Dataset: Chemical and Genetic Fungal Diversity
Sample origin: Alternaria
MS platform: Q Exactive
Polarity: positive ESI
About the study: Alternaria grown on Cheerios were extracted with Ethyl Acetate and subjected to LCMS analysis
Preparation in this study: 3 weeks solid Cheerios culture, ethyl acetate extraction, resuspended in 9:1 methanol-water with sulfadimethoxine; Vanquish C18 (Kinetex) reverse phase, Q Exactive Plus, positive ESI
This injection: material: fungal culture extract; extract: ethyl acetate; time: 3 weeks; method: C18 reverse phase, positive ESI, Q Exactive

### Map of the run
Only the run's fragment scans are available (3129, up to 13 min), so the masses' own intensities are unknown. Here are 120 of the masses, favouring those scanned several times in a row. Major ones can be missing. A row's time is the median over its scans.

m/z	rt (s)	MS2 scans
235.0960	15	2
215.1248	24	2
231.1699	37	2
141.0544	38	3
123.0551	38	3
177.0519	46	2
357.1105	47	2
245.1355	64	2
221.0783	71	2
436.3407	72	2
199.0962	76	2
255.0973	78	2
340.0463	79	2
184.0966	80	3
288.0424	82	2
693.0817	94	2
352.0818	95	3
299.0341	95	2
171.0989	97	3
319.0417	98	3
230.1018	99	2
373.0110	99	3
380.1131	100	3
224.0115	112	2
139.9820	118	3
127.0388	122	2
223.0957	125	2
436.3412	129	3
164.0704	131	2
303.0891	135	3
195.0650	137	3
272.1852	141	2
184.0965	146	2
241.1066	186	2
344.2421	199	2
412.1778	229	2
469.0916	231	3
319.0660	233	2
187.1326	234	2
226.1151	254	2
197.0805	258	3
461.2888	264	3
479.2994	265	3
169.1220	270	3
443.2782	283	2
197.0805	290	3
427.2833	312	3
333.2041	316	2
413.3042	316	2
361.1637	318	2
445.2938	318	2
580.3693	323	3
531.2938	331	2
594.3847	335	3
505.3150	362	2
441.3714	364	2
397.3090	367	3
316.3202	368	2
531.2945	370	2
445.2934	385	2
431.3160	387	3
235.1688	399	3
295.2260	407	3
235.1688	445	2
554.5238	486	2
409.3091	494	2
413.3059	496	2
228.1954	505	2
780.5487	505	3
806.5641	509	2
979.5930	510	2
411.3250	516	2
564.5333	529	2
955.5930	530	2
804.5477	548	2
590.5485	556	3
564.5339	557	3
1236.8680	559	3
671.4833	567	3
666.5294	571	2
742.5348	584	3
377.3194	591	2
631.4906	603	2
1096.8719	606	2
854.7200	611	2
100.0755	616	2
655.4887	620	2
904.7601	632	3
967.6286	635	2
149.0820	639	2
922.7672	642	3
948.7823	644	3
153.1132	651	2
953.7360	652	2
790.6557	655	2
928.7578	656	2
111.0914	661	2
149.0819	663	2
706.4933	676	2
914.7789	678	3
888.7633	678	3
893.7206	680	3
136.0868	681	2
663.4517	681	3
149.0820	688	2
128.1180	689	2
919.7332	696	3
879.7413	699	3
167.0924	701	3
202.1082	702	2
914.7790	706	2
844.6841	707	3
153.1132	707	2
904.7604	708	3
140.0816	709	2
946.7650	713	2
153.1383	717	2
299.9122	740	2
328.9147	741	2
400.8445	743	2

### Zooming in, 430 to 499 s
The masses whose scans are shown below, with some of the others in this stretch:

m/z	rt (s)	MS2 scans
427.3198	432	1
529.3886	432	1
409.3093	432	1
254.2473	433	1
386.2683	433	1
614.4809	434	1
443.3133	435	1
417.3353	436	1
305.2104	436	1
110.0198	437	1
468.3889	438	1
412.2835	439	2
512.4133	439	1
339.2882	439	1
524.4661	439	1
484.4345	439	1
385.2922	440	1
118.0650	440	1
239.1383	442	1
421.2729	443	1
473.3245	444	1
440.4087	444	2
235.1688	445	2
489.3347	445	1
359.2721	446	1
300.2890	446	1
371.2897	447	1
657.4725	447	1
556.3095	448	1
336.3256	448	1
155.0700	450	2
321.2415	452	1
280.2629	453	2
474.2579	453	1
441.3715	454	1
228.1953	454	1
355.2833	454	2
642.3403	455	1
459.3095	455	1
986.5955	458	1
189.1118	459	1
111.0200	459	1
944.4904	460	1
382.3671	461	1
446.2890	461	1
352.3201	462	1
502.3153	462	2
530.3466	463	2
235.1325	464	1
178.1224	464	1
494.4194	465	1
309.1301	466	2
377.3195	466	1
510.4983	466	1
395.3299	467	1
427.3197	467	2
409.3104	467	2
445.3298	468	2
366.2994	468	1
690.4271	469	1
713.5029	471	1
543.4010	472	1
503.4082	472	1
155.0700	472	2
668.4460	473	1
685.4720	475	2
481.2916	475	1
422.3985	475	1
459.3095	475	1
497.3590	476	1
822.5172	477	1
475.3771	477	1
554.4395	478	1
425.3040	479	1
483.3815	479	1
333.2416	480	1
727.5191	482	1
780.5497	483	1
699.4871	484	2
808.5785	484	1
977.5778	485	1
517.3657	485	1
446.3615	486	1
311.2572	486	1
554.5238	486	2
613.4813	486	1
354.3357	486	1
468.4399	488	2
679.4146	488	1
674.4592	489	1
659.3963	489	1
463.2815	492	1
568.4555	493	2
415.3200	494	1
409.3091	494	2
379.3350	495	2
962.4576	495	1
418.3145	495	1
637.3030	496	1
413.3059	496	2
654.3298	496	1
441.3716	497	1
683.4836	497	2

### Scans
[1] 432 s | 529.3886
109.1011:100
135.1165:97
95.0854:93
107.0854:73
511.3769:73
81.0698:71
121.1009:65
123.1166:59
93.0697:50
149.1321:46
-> Fragments with one fitting formula: 149.1321 C11H17+, 135.1165 C10H15+, 123.1166 C9H15+, 109.1011 C8H13+, 107.0854 C8H11+, 95.0854 C7H11+, 93.0697 C7H9+, 81.0698 C6H9+. Formula: undetermined. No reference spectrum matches.

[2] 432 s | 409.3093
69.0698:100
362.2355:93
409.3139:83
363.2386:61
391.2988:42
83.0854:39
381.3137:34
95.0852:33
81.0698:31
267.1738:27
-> Precursor loses H2O to 391.2988, CO to 381.3137. Fragments with one fitting formula: 95.0852 C7H11+, 83.0854 C6H11+, 81.0698 C6H9+, 69.0698 C5H9+. Formula: undetermined. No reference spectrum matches.

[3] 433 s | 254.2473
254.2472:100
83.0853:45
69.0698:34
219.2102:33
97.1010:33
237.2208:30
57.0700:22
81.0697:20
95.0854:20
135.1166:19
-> Likely formula C16H31NO ([M+H]+, ion C16H32NO+). Estimated probability 0.75. Class: Fatty Acyls.
Peaks:
- 57.0700 = C4H9+
- 69.0698 = C5H9+
- 81.0697 = C6H9+
- 83.0853 = C6H11+
- 95.0854 = C7H11+
- 97.1010 = C7H13+
- 135.1166 = C10H15+
- 219.2102 = C16H27+ loss of H2O + NH3
- 237.2208 = C16H29O+ loss of NH3
- 254.2472 = C16H32NO+ precursor

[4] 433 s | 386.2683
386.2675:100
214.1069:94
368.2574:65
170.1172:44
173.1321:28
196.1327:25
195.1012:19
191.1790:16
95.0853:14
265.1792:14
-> Likely formula C24H35NO3 ([M+H]+, ion C24H36NO3+). Estimated probability 0.89.
Peaks:
- 95.0853 = C7H11+
- 170.1172 = C9H16NO2+
- 173.1321 = C13H17+
- 191.1790 = C14H23+
- 195.1012 = C11H15O3+
- 196.1327 = C11H18NO2+
- 265.1792 = C16H25O3+
- 368.2574 = C24H34NO2+ loss of H2O
- 386.2675 = C24H36NO3+ precursor

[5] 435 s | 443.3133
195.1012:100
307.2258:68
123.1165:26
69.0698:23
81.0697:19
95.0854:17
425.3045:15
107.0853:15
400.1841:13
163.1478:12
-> The ion is C28H43O4+. This scan alone may not settle the call. Estimated probability 0.91.
Peaks:
- 69.0698 = C5H9+
- 81.0697 = C6H9+
- 95.0854 = C7H11+
- 107.0853 = C8H11+
- 123.1165 = C9H15+
- 163.1478 = C12H19+
- 195.1012 = C11H15O3+
- 307.2258 = C19H31O3+
- 425.3045 = C28H41O3+ loss of H2O

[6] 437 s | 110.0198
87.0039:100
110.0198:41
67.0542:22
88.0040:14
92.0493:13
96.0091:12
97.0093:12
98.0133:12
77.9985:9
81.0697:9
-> Likely inorganic or metal-containing ion. This scan alone may not settle the call. Estimated probability 0.89.

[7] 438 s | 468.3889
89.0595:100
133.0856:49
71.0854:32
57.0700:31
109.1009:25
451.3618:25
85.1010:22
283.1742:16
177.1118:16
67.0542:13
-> Tentatively Hexaethylene glycol monododecyl ether, CCCCCCCCCCCCOCCOCCOCCOCCOCCOCCO or a related isomer (C24H50O7, [M+NH4]+). Estimated probability 0.55. Class: Organooxygen compounds.
Peaks:
- 57.0700 = C4H9+
- 67.0542 = C5H7+
- 71.0854 = C5H11+
- 85.1010 = C6H13+
- 109.1009 = C8H13+
- 283.1742 = C12H27O7+
- 451.3618 = C24H51O7+ loss of NH3

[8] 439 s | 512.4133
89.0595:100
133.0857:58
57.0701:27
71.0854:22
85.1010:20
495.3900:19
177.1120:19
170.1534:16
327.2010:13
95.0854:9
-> The ion is C26H58NO8+. Estimated probability 1.00. Class: Organooxygen compounds.
Peaks:
- 57.0701 = C4H9+
- 71.0854 = C5H11+
- 85.1010 = C6H13+
- 89.0595 = C4H9O2+
- 95.0854 = C7H11+
- 133.0857 = C6H13O3+
- 170.1534 = C10H20NO+
- 177.1120 = C8H17O4+
- 327.2010 = C14H31O8+
- 495.3900 = C26H55O8+ loss of NH3

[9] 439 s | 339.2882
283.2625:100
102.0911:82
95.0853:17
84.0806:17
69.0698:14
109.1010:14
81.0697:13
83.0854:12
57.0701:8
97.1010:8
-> Fragments with one fitting formula: 109.1010 C8H13+, 102.0911 C5H12NO+, 97.1010 C7H13+, 95.0853 C7H11+, 84.0806 C5H10N+, 83.0854 C6H11+, 81.0697 C6H9+, 69.0698 C5H9+, 57.0701 C4H9+. Formula: undetermined. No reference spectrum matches.

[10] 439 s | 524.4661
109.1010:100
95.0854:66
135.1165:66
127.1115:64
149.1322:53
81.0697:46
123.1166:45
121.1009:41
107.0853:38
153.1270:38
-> Ion formula probably C32H62NO4+. Estimated probability 0.63.
Peaks:
- 81.0697 = C6H9+
- 95.0854 = C7H11+
- 107.0853 = C8H11+
- 109.1010 = C8H13+
- 123.1166 = C9H15+
- 127.1115 = C8H15O+
- 135.1165 = C10H15+
- 149.1322 = C11H17+
- 153.1270 = C10H17O+

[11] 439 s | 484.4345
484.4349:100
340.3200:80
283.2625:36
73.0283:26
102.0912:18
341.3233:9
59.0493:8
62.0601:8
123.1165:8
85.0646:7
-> Ion formula probably C29H58NO4+. Estimated probability 0.88.
Peaks:
- 59.0493 = C3H7O+
- 62.0601 = C2H8NO+
- 73.0283 = C3H5O2+
- 85.0646 = C5H9O+
- 102.0912 = C5H12NO+
- 123.1165 = C9H15+
- 283.2625 = C18H35O2+
- 340.3200 = C21H42NO2+
- 484.4349 = C29H58NO4+ precursor

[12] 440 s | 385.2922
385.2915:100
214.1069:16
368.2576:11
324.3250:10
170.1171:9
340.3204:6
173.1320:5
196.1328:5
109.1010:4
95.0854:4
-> The ion is C20H42NaO5+. Another ion of the same compound would help confirm this.

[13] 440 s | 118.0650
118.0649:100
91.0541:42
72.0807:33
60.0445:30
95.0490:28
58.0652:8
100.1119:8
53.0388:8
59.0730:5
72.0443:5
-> Ion formula probably C8H8N+.

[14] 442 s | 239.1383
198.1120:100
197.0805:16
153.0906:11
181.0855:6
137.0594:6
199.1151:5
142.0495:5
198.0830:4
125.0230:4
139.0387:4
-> Ion formula probably C12H19N2O3+. Estimated probability 0.87.
Peaks:
- 137.0594 = C8H9O2+
- 142.0495 = C6H8NO3+ loss of C6H11N
- 153.0906 = C9H13O2+ loss of C3H6N2O
- 181.0855 = C10H13O3+ loss of C2H6N2
- 198.1120 = C10H16NO3+ loss of C2H3N

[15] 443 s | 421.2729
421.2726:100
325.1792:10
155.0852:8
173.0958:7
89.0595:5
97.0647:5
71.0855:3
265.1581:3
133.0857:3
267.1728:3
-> The ion is C28H37O3+. This scan alone may not settle the call. Estimated probability 0.91.
Peaks:
- 71.0855 = C5H11+
- 97.0647 = C6H9O+
- 155.0852 = C12H11+
- 173.0958 = C12H13O+
- 265.1581 = C19H21O+
- 267.1728 = C19H23O+
- 325.1792 = C21H25O3+ loss of C7H12
- 421.2726 = C28H37O3+ precursor

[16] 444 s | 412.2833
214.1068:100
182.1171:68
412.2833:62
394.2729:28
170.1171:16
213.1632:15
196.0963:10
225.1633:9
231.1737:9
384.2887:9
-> The ion is C26H38NO3+. Estimated probability 0.99. Class: Prenol lipids.
Peaks:
- 170.1171 = C9H16NO2+
- 182.1171 = C10H16NO2+
- 196.0963 = C10H14NO3+
- 213.1632 = C16H21+
- 225.1633 = C17H21+
- 231.1737 = C16H23O+
- 384.2887 = C25H38NO2+ loss of CO
- 394.2729 = C26H36NO2+ loss of H2O
- 412.2833 = C26H38NO3+ precursor

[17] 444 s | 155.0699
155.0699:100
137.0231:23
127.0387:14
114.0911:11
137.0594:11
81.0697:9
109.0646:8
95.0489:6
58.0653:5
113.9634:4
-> Likely formula C8H10O3 ([M+H]+, ion C8H11O3+). Estimated probability 0.77.
Peaks:
- 81.0697 = C6H9+ loss of C2H2O3
- 95.0489 = C6H7O+ loss of C2H4O2
- 109.0646 = C7H9O+ loss of CH2O2
- 127.0387 = C6H7O3+ loss of C2H4
- 137.0594 = C8H9O2+ loss of H2O
- 155.0699 = C8H11O3+ precursor

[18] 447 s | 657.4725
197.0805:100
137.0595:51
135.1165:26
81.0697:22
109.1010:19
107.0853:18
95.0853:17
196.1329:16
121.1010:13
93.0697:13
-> Fragments with one fitting formula: 135.1165 C10H15+, 109.1010 C8H13+, 107.0853 C8H11+, 95.0853 C7H11+, 93.0697 C7H9+, 81.0697 C6H9+. Formula: undetermined. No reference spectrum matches.

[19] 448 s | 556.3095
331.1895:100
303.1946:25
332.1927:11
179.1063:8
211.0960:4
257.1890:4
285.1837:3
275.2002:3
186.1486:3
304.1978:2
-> Ion formula probably C28H46NO10+. Estimated probability 0.51.
Peaks:
- 179.1063 = C11H15O2+
- 211.0960 = C11H15O4+
- 257.1890 = C18H25O+
- 303.1946 = C19H27O3+
- 331.1895 = C20H27O4+

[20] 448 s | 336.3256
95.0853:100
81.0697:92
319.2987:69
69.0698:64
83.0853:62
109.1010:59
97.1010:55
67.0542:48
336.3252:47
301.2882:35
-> A weak lead: FA 22:2 amide, C22H41NO, [M+H]+. Estimated probability 0.92.
Peaks:
- 67.0542 = C5H7+
- 69.0698 = C5H9+
- 81.0697 = C6H9+
- 83.0853 = C6H11+
- 95.0853 = C7H11+
- 97.1010 = C7H13+
- 109.1010 = C8H13+
- 301.2882 = C22H37+ loss of H2O + NH3
- 319.2987 = C22H39O+ loss of NH3
- 336.3252 = C22H42NO+ precursor

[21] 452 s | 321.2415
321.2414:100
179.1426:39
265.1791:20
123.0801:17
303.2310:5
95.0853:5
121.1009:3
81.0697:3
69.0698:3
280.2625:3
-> A weak lead: FA 20:4;O, C20H32O3, [M+H]+. Estimated probability 0.53.
Peaks:
- 69.0698 = C5H9+
- 81.0697 = C6H9+
- 95.0853 = C7H11+
- 123.0801 = C8H11O+
- 179.1426 = C12H19O+
- 265.1791 = C16H25O3+ loss of C4H8
- 303.2310 = C20H31O2+ loss of H2O
- 321.2414 = C20H33O3+ precursor

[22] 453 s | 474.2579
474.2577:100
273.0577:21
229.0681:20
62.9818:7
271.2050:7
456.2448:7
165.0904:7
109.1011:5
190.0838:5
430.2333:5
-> Fragments with one fitting formula: 109.1011 C8H13+. Formula: undetermined. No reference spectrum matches.

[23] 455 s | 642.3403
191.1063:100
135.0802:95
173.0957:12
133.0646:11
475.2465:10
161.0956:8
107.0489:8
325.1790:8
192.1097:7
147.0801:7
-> Likely CC(C)(c1ccc(OCC(O)COc2ccc(C(C)(C)c3ccc(OCC4CO4)cc3)cc2)cc1)c1ccc(OCC2CO2)cc1 (C39H44O7, [M+NH4]+). Estimated probability 0.70. Class: Benzene and substituted derivatives.
Possible structures for C39H44O7 [M+NH4]+ (probability):
- CC(C)(c1ccc(OCC(O)COc2ccc(C(C)(C)c3ccc(OCC4CO4)cc3)cc2)cc1)c1ccc(OCC2CO2)cc1: 70%
- other: 30%
Peaks:
- 107.0489 = C7H7O+
- 133.0646 = C9H9O+
- 135.0802 = C9H11O+
- 147.0801 = C10H11O+
- 161.0956 = C11H13O+
- 173.0957 = C12H13O+
- 191.1063 = C12H15O2+
- 325.1790 = C21H25O3+
- 475.2465 = C30H35O5+

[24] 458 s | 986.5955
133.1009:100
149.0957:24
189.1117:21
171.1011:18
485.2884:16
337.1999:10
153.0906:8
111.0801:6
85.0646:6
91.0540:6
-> Likely CCCc1ccc(C2OC(C(O)CO)C3OC(c4ccc(CCC)cc4)OC(CCC)C3O2)cc1 (C29H40O6, [2M+NH4]+). Another ion of the same compound would help confirm this. Estimated probability 0.75.
Peaks:
- 85.0646 = C5H9O+
- 91.0540 = C7H7+ benzyl/tropylium
- 111.0801 = C7H11O+
- 133.1009 = C10H13+
- 149.0957 = C10H13O+
- 153.0906 = C9H13O2+
- 171.1011 = C9H15O3+
- 189.1117 = C9H17O4+
- 337.1999 = C19H29O5+
- 485.2884 = C29H41O6+

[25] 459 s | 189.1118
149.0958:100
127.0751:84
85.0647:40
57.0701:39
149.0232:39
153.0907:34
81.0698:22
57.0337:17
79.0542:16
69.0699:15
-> The ion is C9H17O4+. May be an in-source fragment. Estimated probability 0.99.
Peaks:
- 57.0337 = C3H5O+
- 57.0701 = C4H9+
- 69.0699 = C5H9+
- 79.0542 = C6H7+
- 81.0698 = C6H9+
- 85.0647 = C5H9O+
- 127.0751 = C7H11O2+ loss of C2H6O2
- 153.0907 = C9H13O2+ loss of 2 H2O

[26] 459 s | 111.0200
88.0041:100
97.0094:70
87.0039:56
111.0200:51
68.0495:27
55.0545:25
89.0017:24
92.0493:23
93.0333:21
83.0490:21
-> Formula: undetermined. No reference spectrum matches.

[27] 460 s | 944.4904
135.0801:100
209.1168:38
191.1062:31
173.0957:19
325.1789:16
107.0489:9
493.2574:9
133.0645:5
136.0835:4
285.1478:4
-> Likely formula C57H66O11 ([M+NH4]+, ion C57H70NO11+). Estimated probability 0.85.
Possible structures for C57H66O11 [M+NH4]+ (probability):
- CC(C)(c1ccc(OCC(O)CO)cc1)c1ccc(OCC(O)COc2ccc(C(C)(C)c3ccc(OCC(O)COc4ccc(C(C)(C)c5ccc(OCC6CO6)cc5)cc4)cc3)cc2)cc1 (in silico): 16%
- other: 84%
Peaks:
- 107.0489 = C7H7O+
- 133.0645 = C9H9O+
- 135.0801 = C9H11O+
- 173.0957 = C12H13O+
- 191.1062 = C12H15O2+
- 209.1168 = C12H17O3+
- 325.1789 = C21H25O3+
- 493.2574 = C30H37O6+

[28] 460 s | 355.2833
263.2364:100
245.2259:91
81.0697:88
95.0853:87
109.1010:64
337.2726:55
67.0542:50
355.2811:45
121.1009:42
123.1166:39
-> Likely formula C21H38O4 ([M+H]+, ion C21H39O4+). Estimated probability 0.97.
Peaks:
- 67.0542 = C5H7+
- 81.0697 = C6H9+
- 95.0853 = C7H11+
- 109.1010 = C8H13+
- 123.1166 = C9H15+
- 245.2259 = C18H29+
- 263.2364 = C18H31O+ loss of C3H8O3
- 337.2726 = C21H37O3+ loss of H2O
- 355.2811 = C21H39O4+ precursor

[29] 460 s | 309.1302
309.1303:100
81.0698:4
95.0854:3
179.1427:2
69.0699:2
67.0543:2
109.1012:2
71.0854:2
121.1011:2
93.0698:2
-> Likely formula C14H22O6 ([M+Na]+, ion C14H22NaO6+). Estimated probability 0.73.
Peaks:
- 67.0543 = C5H7+
- 69.0699 = C5H9+
- 71.0854 = C5H11+
- 81.0698 = C6H9+
- 93.0698 = C7H9+
- 95.0854 = C7H11+
- 109.1012 = C8H13+
- 179.1427 = C12H19O+
- 309.1303 = C14H22NaO6+ precursor

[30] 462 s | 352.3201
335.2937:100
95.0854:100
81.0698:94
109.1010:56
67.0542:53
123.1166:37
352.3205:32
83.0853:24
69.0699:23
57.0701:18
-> A weak lead: FA 22:3, C22H38O2, [M+NH4]+. Estimated probability 0.54.
Peaks:
- 57.0701 = C4H9+
- 67.0542 = C5H7+
- 69.0699 = C5H9+
- 81.0698 = C6H9+
- 83.0853 = C6H11+
- 95.0854 = C7H11+
- 109.1010 = C8H13+
- 123.1166 = C9H15+
- 335.2937 = C22H39O2+ loss of NH3
- 352.3205 = C22H42NO2+ precursor

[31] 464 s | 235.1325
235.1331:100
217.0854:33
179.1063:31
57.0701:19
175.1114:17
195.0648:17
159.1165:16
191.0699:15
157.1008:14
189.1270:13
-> The ion is C14H19O3+. Estimated probability 1.00.
Peaks:
- 57.0701 = C4H9+
- 157.1008 = C12H13+ loss of C2H6O3
- 159.1165 = C12H15+ loss of C2H4O3
- 175.1114 = C12H15O+ loss of C2H4O2
- 179.1063 = C11H15O2+ loss of C3H4O
- 189.1270 = C13H17O+ loss of CH2O2
- 191.0699 = C11H11O3+ loss of C3H8
- 235.1331 = C14H19O3+ precursor

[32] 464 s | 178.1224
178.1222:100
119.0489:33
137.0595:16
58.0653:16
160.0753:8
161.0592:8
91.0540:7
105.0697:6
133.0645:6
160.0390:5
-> Likely formula C11H15NO ([M+H]+, ion C11H16NO+). This scan alone may not settle the call. Estimated probability 0.89.
Peaks:
- 58.0653 = C3H8N+
- 91.0540 = C7H7+ loss of C4H9NO
- 105.0697 = C8H9+ loss of C3H7NO
- 119.0489 = C8H7O+ loss of C3H9N
- 133.0645 = C9H9O+ loss of C2H7N
- 178.1222 = C11H16NO+ precursor

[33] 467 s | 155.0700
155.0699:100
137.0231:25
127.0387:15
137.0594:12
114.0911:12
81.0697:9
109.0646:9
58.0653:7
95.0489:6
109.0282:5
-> Likely formula C8H10O3 ([M+H]+, ion C8H11O3+). Estimated probability 0.77.
Peaks:
- 81.0697 = C6H9+ loss of C2H2O3
- 95.0489 = C6H7O+ loss of C2H4O2
- 109.0282 = C6H5O2+ loss of C2H6O
- 109.0646 = C7H9O+ loss of CH2O2
- 127.0387 = C6H7O3+ loss of C2H4
- 137.0594 = C8H9O2+ loss of H2O
- 155.0699 = C8H11O3+ precursor

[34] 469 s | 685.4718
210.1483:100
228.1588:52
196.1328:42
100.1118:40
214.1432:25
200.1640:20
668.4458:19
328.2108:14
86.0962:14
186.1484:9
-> Likely formula C35H61N3O9 ([M+NH4]+, ion C35H65N4O9+). Estimated probability 1.00. Class: Peptidomimetics.
Possible structures for C35H61N3O9 [M+NH4]+ (probability):
- Enniatin A1, CCC(C)C1C(=O)OC(C(C)C)C(=O)N(C)C(C(C)CC)C(=O)OC(C(C)C)C(=O)N(C)C(C(C)C)C(=O)OC(C(C)C)C(=O)N1C: 10%
- CCC(C)C1C(=O)OC(C(C)C)C(=O)N(C)C(CC(C)C)C(=O)OC(C(C)C)C(=O)N(C)C(C(C)C)C(=O)OC(C(C)C)C(=O)N1C: 3%
- other: 87%
Peaks:
- 86.0962 = C5H12N+
- 100.1118 = C6H14N+
- 186.1484 = C10H20NO2+
- 196.1328 = C11H18NO2+
- 200.1640 = C11H22NO2+
- 210.1483 = C12H20NO2+
- 214.1432 = C11H20NO3+
- 228.1588 = C12H22NO3+
- 328.2108 = C17H30NO5+
- 668.4458 = C35H62N3O9+ loss of NH3

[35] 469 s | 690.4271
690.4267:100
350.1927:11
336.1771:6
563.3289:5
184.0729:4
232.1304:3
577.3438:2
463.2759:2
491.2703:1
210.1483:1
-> [M+Na]+ of C35H61N3O9; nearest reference CCC(C)C1C(=O)OC(C(C)C)C(=O)N(C)C(C(C)C)C(=O)OC(C(C)C)C(=O)N(C)C(C(C)C)C(=O)OC(CC(C)C)C(=O)N1C, or a close isomer.
Peaks:
- 210.1483 = C12H20NO2+
- 232.1304 = C12H19NNaO2+
- 463.2759 = C23H40N2NaO6+
- 491.2703 = C24H40N2NaO7+
- 563.3289 = C28H48N2NaO8+
- 577.3438 = C29H50N2NaO8+
- 690.4267 = C35H61N3NaO9+ precursor

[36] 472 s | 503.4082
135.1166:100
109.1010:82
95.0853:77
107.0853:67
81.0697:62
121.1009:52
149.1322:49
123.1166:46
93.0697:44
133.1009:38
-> The ion is C32H55O4+. Estimated probability 0.99.
Peaks:
- 81.0697 = C6H9+
- 93.0697 = C7H9+
- 95.0853 = C7H11+
- 107.0853 = C8H11+
- 109.1010 = C8H13+
- 123.1166 = C9H15+
- 133.1009 = C10H13+
- 135.1166 = C10H15+
- 149.1322 = C11H17+

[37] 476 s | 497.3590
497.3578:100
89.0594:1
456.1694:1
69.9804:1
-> The ion is C30H50NaO4+. Another ion of the same compound would help confirm this.

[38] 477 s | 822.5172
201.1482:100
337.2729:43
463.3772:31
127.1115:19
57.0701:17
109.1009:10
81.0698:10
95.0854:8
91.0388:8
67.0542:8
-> Fragments are those of a digalactosyldiacylglycerol. Mass fits DGDG 8:0_18:2, C41H72O15, as [M+NH4]+.
Peaks:
- 57.0701 = C4H9+
- 67.0542 = C5H7+
- 81.0698 = C6H9+
- 91.0388 = C3H7O3+
- 95.0854 = C7H11+
- 109.1009 = C8H13+
- 127.1115 = C8H15O+
- 201.1482 = C11H21O3+
- 337.2729 = C21H37O3+
- 463.3772 = C29H51O4+

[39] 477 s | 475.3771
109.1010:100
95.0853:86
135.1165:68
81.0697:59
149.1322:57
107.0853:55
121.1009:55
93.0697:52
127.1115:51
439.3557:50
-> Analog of Panaxadiol (CC1(C)CCCC(C)(C2CCC3(C)C2C(O)CC2C4(C)CCC(O)C(C)(C)C4CCC23C)O1); mass difference +13.9793, +O -H2. So [M+H]+ of C30H50O4. Probably CH2 oxidized to a carbonyl; the site is not known. The scaffold is a hypothesis.
Peaks:
- 81.0697 = C6H9+
- 93.0697 = C7H9+
- 95.0853 = C7H11+
- 107.0853 = C8H11+
- 109.1010 = C8H13+
- 127.1115 = C8H15O+
- 135.1165 = C10H15+
- 149.1322 = C11H17+
- 439.3557 = C30H47O2+ loss of 2 H2O

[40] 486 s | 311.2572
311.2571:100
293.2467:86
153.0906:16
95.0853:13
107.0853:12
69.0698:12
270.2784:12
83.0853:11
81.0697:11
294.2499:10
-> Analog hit: FA 18:1 | [M+H-H2O]+ | delta +46.0055 | +CH2O2. That gives C19H35O3+. The link is tentative.
Peaks:
- 69.0698 = C5H9+
- 81.0697 = C6H9+
- 83.0853 = C6H11+
- 95.0853 = C7H11+
- 107.0853 = C8H11+
- 153.0906 = C9H13O2+
- 293.2467 = C19H33O2+ loss of H2O
- 311.2571 = C19H35O3+ precursor

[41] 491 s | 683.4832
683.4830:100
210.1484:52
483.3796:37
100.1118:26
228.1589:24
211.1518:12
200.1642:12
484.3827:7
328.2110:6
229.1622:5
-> Ion formula probably C40H68NaO7+. Another ion of the same compound would help confirm this.

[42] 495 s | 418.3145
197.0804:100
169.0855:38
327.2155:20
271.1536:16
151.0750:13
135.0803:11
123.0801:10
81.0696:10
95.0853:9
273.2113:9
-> Likely formula C22H40O6 ([M+NH4]+, ion C22H44NO6+). Estimated probability 0.93.
Peaks:
- 81.0696 = C6H9+
- 95.0853 = C7H11+
- 123.0801 = C8H11O+
- 135.0803 = C9H11O+
- 151.0750 = C9H11O2+
- 169.0855 = C9H13O3+
- 197.0804 = C10H13O4+

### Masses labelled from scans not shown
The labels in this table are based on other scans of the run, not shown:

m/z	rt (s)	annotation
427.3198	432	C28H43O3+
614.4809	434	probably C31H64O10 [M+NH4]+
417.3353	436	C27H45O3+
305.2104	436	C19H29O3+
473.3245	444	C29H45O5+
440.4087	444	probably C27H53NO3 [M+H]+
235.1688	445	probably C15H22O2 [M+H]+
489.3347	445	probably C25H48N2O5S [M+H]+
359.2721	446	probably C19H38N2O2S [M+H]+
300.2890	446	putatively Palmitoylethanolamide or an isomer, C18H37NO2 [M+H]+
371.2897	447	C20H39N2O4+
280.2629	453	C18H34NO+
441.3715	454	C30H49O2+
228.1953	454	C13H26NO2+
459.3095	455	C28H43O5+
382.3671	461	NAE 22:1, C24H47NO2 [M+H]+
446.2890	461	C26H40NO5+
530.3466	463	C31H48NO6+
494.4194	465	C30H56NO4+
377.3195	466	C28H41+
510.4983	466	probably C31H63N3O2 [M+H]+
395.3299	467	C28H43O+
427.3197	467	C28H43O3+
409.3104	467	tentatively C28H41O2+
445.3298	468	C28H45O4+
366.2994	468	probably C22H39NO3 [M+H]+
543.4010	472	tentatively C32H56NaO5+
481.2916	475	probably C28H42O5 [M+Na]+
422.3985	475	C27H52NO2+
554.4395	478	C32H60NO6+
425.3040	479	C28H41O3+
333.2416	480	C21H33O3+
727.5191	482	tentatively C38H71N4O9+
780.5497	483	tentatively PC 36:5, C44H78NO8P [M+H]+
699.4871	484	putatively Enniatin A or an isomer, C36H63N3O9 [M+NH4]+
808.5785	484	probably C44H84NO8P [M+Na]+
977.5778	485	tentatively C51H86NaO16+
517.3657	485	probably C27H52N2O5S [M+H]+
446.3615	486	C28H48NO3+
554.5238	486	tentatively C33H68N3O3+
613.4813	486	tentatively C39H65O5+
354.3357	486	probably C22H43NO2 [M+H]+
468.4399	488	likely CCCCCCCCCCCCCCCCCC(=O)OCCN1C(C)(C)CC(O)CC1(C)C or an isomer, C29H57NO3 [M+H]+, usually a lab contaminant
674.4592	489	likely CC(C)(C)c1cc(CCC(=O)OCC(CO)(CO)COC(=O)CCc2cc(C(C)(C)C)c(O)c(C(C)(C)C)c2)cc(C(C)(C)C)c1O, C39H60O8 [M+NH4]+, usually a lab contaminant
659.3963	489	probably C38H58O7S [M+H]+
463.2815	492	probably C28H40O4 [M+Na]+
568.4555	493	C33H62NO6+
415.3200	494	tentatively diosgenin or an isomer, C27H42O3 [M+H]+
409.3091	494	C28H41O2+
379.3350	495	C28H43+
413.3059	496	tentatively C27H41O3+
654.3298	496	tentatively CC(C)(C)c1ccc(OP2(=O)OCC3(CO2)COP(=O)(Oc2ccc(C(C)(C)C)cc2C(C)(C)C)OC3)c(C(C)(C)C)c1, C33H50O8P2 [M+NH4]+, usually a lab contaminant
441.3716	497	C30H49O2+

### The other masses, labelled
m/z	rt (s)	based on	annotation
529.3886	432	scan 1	unknown
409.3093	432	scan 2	unknown
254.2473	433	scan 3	probably C16H31NO [M+H]+
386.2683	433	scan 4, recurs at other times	probably C24H35NO3 [M+H]+ (perhaps background, or a peak's tail)
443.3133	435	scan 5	probably C28H43O4+
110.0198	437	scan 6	probably an inorganic or metal-containing ion
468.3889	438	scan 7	tentatively Hexaethylene glycol monododecyl ether or an isomer, C24H50O7 [M+NH4]+, usually a lab contaminant
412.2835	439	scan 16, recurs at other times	C26H38NO3+ (perhaps background, or a peak's tail)
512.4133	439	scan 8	C26H58NO8+
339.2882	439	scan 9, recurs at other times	unknown (perhaps background, or a peak's tail)
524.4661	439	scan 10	tentatively C32H62NO4+
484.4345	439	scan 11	tentatively C29H58NO4+
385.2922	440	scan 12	probably C20H42NaO5+
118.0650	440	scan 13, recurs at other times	tentatively C8H8N+ (perhaps background, or a peak's tail)
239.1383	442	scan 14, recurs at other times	tentatively C12H19N2O3+ (perhaps background, or a peak's tail)
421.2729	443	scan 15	probably C28H37O3+
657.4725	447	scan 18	unknown
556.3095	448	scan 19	tentatively C28H46NO10+
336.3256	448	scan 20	tentatively FA 22:2 amide, C22H41NO [M+H]+, usually a lab contaminant
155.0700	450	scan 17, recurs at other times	probably C8H10O3 [M+H]+ (perhaps background, or a peak's tail)
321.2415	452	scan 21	tentatively FA 20:4;O, C20H32O3 [M+H]+
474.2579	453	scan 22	unknown
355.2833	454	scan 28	probably C21H38O4 [M+H]+
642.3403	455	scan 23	likely CC(C)(c1ccc(OCC(O)COc2ccc(C(C)(C)c3ccc(OCC4CO4)cc3)cc2)cc1)c1ccc(OCC2CO2)cc1, C39H44O7 [M+NH4]+, usually a lab contaminant
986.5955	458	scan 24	likely CCCc1ccc(C2OC(C(O)CO)C3OC(c4ccc(CCC)cc4)OC(CCC)C3O2)cc1, C29H40O6 [2M+NH4]+
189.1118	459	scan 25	C9H17O4+
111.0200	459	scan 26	unknown
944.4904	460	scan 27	probably C57H66O11 [M+NH4]+
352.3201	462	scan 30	tentatively FA 22:3, C22H38O2 [M+NH4]+
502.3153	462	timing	probably [M+NH4]+ of the molecule that gives 986.5955 (C29H40O6)
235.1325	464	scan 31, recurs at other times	C14H19O3+ (perhaps background, or a peak's tail)
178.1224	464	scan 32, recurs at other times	probably C11H15NO [M+H]+ (perhaps background, or a peak's tail)
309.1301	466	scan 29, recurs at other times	probably C14H22O6 [M+Na]+ (perhaps background, or a peak's tail)
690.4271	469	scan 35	tentatively CCC(C)C1C(=O)OC(C(C)C)C(=O)N(C)C(C(C)C)C(=O)OC(C(C)C)C(=O)N(C)C(C(C)C)C(=O)OC(CC(C)C)C(=O)N1C or an isomer, C35H61N3O9 [M+Na]+
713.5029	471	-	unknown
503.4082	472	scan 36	C32H55O4+
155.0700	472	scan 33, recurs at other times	probably C8H10O3 [M+H]+ (perhaps background, or a peak's tail)
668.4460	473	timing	probably [M+H]+ of the molecule that gives 690.4271 (C35H61N3O9)
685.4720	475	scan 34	probably C35H61N3O9 [M+NH4]+
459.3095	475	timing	probably [M+H]+ of the molecule that gives 481.2916 (C28H42O5)
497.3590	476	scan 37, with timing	probably [M+Na]+ of the molecule that gives 475.3771 (C30H50O4)
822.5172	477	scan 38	DGDG 8:0_18:2, C41H72O15 [M+NH4]+
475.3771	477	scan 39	probably C30H50O4 [M+H]+
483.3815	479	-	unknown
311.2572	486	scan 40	C19H35O3+
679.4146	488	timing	probably [M+Na]+ of the molecule that gives 674.4592 (C39H60O8), usually a lab contaminant
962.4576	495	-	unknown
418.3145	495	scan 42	probably C22H40O6 [M+NH4]+
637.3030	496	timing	probably [M+H]+ of the molecule that gives 654.3298 (C33H50O8P2), usually a lab contaminant
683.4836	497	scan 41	tentatively C40H68NaO7+

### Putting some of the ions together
- At 458 s, 2 masses probably come from one molecule, likely CCCc1ccc(C2OC(C(O)CO)C3OC(c4ccc(CCC)cc4)OC(CCC)C3O2)cc1 (C29H40O6): 986.5955 [2M+NH4]+ and 502.3153 [M+NH4]+.
- At 469 s, 2 masses probably come from one molecule, tentatively CCC(C)C1C(=O)OC(C(C)C)C(=O)N(C)C(C(C)C)C(=O)OC(C(C)C)C(=O)N(C)C(C(C)C)C(=O)OC(CC(C)C)C(=O)N1C or an isomer (C35H61N3O9): 690.4271 [M+Na]+ and 668.4460 [M+H]+.
- At 475 s, 2 masses probably come from one molecule, C28H42O5: 481.2916 [M+Na]+ and 459.3095 [M+H]+.
- At 477 s, 2 masses probably come from one molecule, C30H50O4: 475.3771 [M+H]+ and 497.3590 [M+Na]+.
- At 489 s, 2 masses probably come from one molecule, likely CC(C)(C)c1cc(CCC(=O)OCC(CO)(CO)COC(=O)CCc2cc(C(C)(C)C)c(O)c(C(C)(C)C)c2)cc(C(C)(C)C)c1O (C39H60O8), usually a lab contaminant: 674.4592 [M+NH4]+ and 679.4146 [M+Na]+.
- At 496 s, 2 masses probably come from one molecule, tentatively CC(C)(C)c1ccc(OP2(=O)OCC3(CO2)COP(=O)(Oc2ccc(C(C)(C)C)cc2C(C)(C)C)OC3)c(C(C)(C)C)c1 (C33H50O8P2), usually a lab contaminant: 654.3298 [M+NH4]+ and 637.3030 [M+H]+.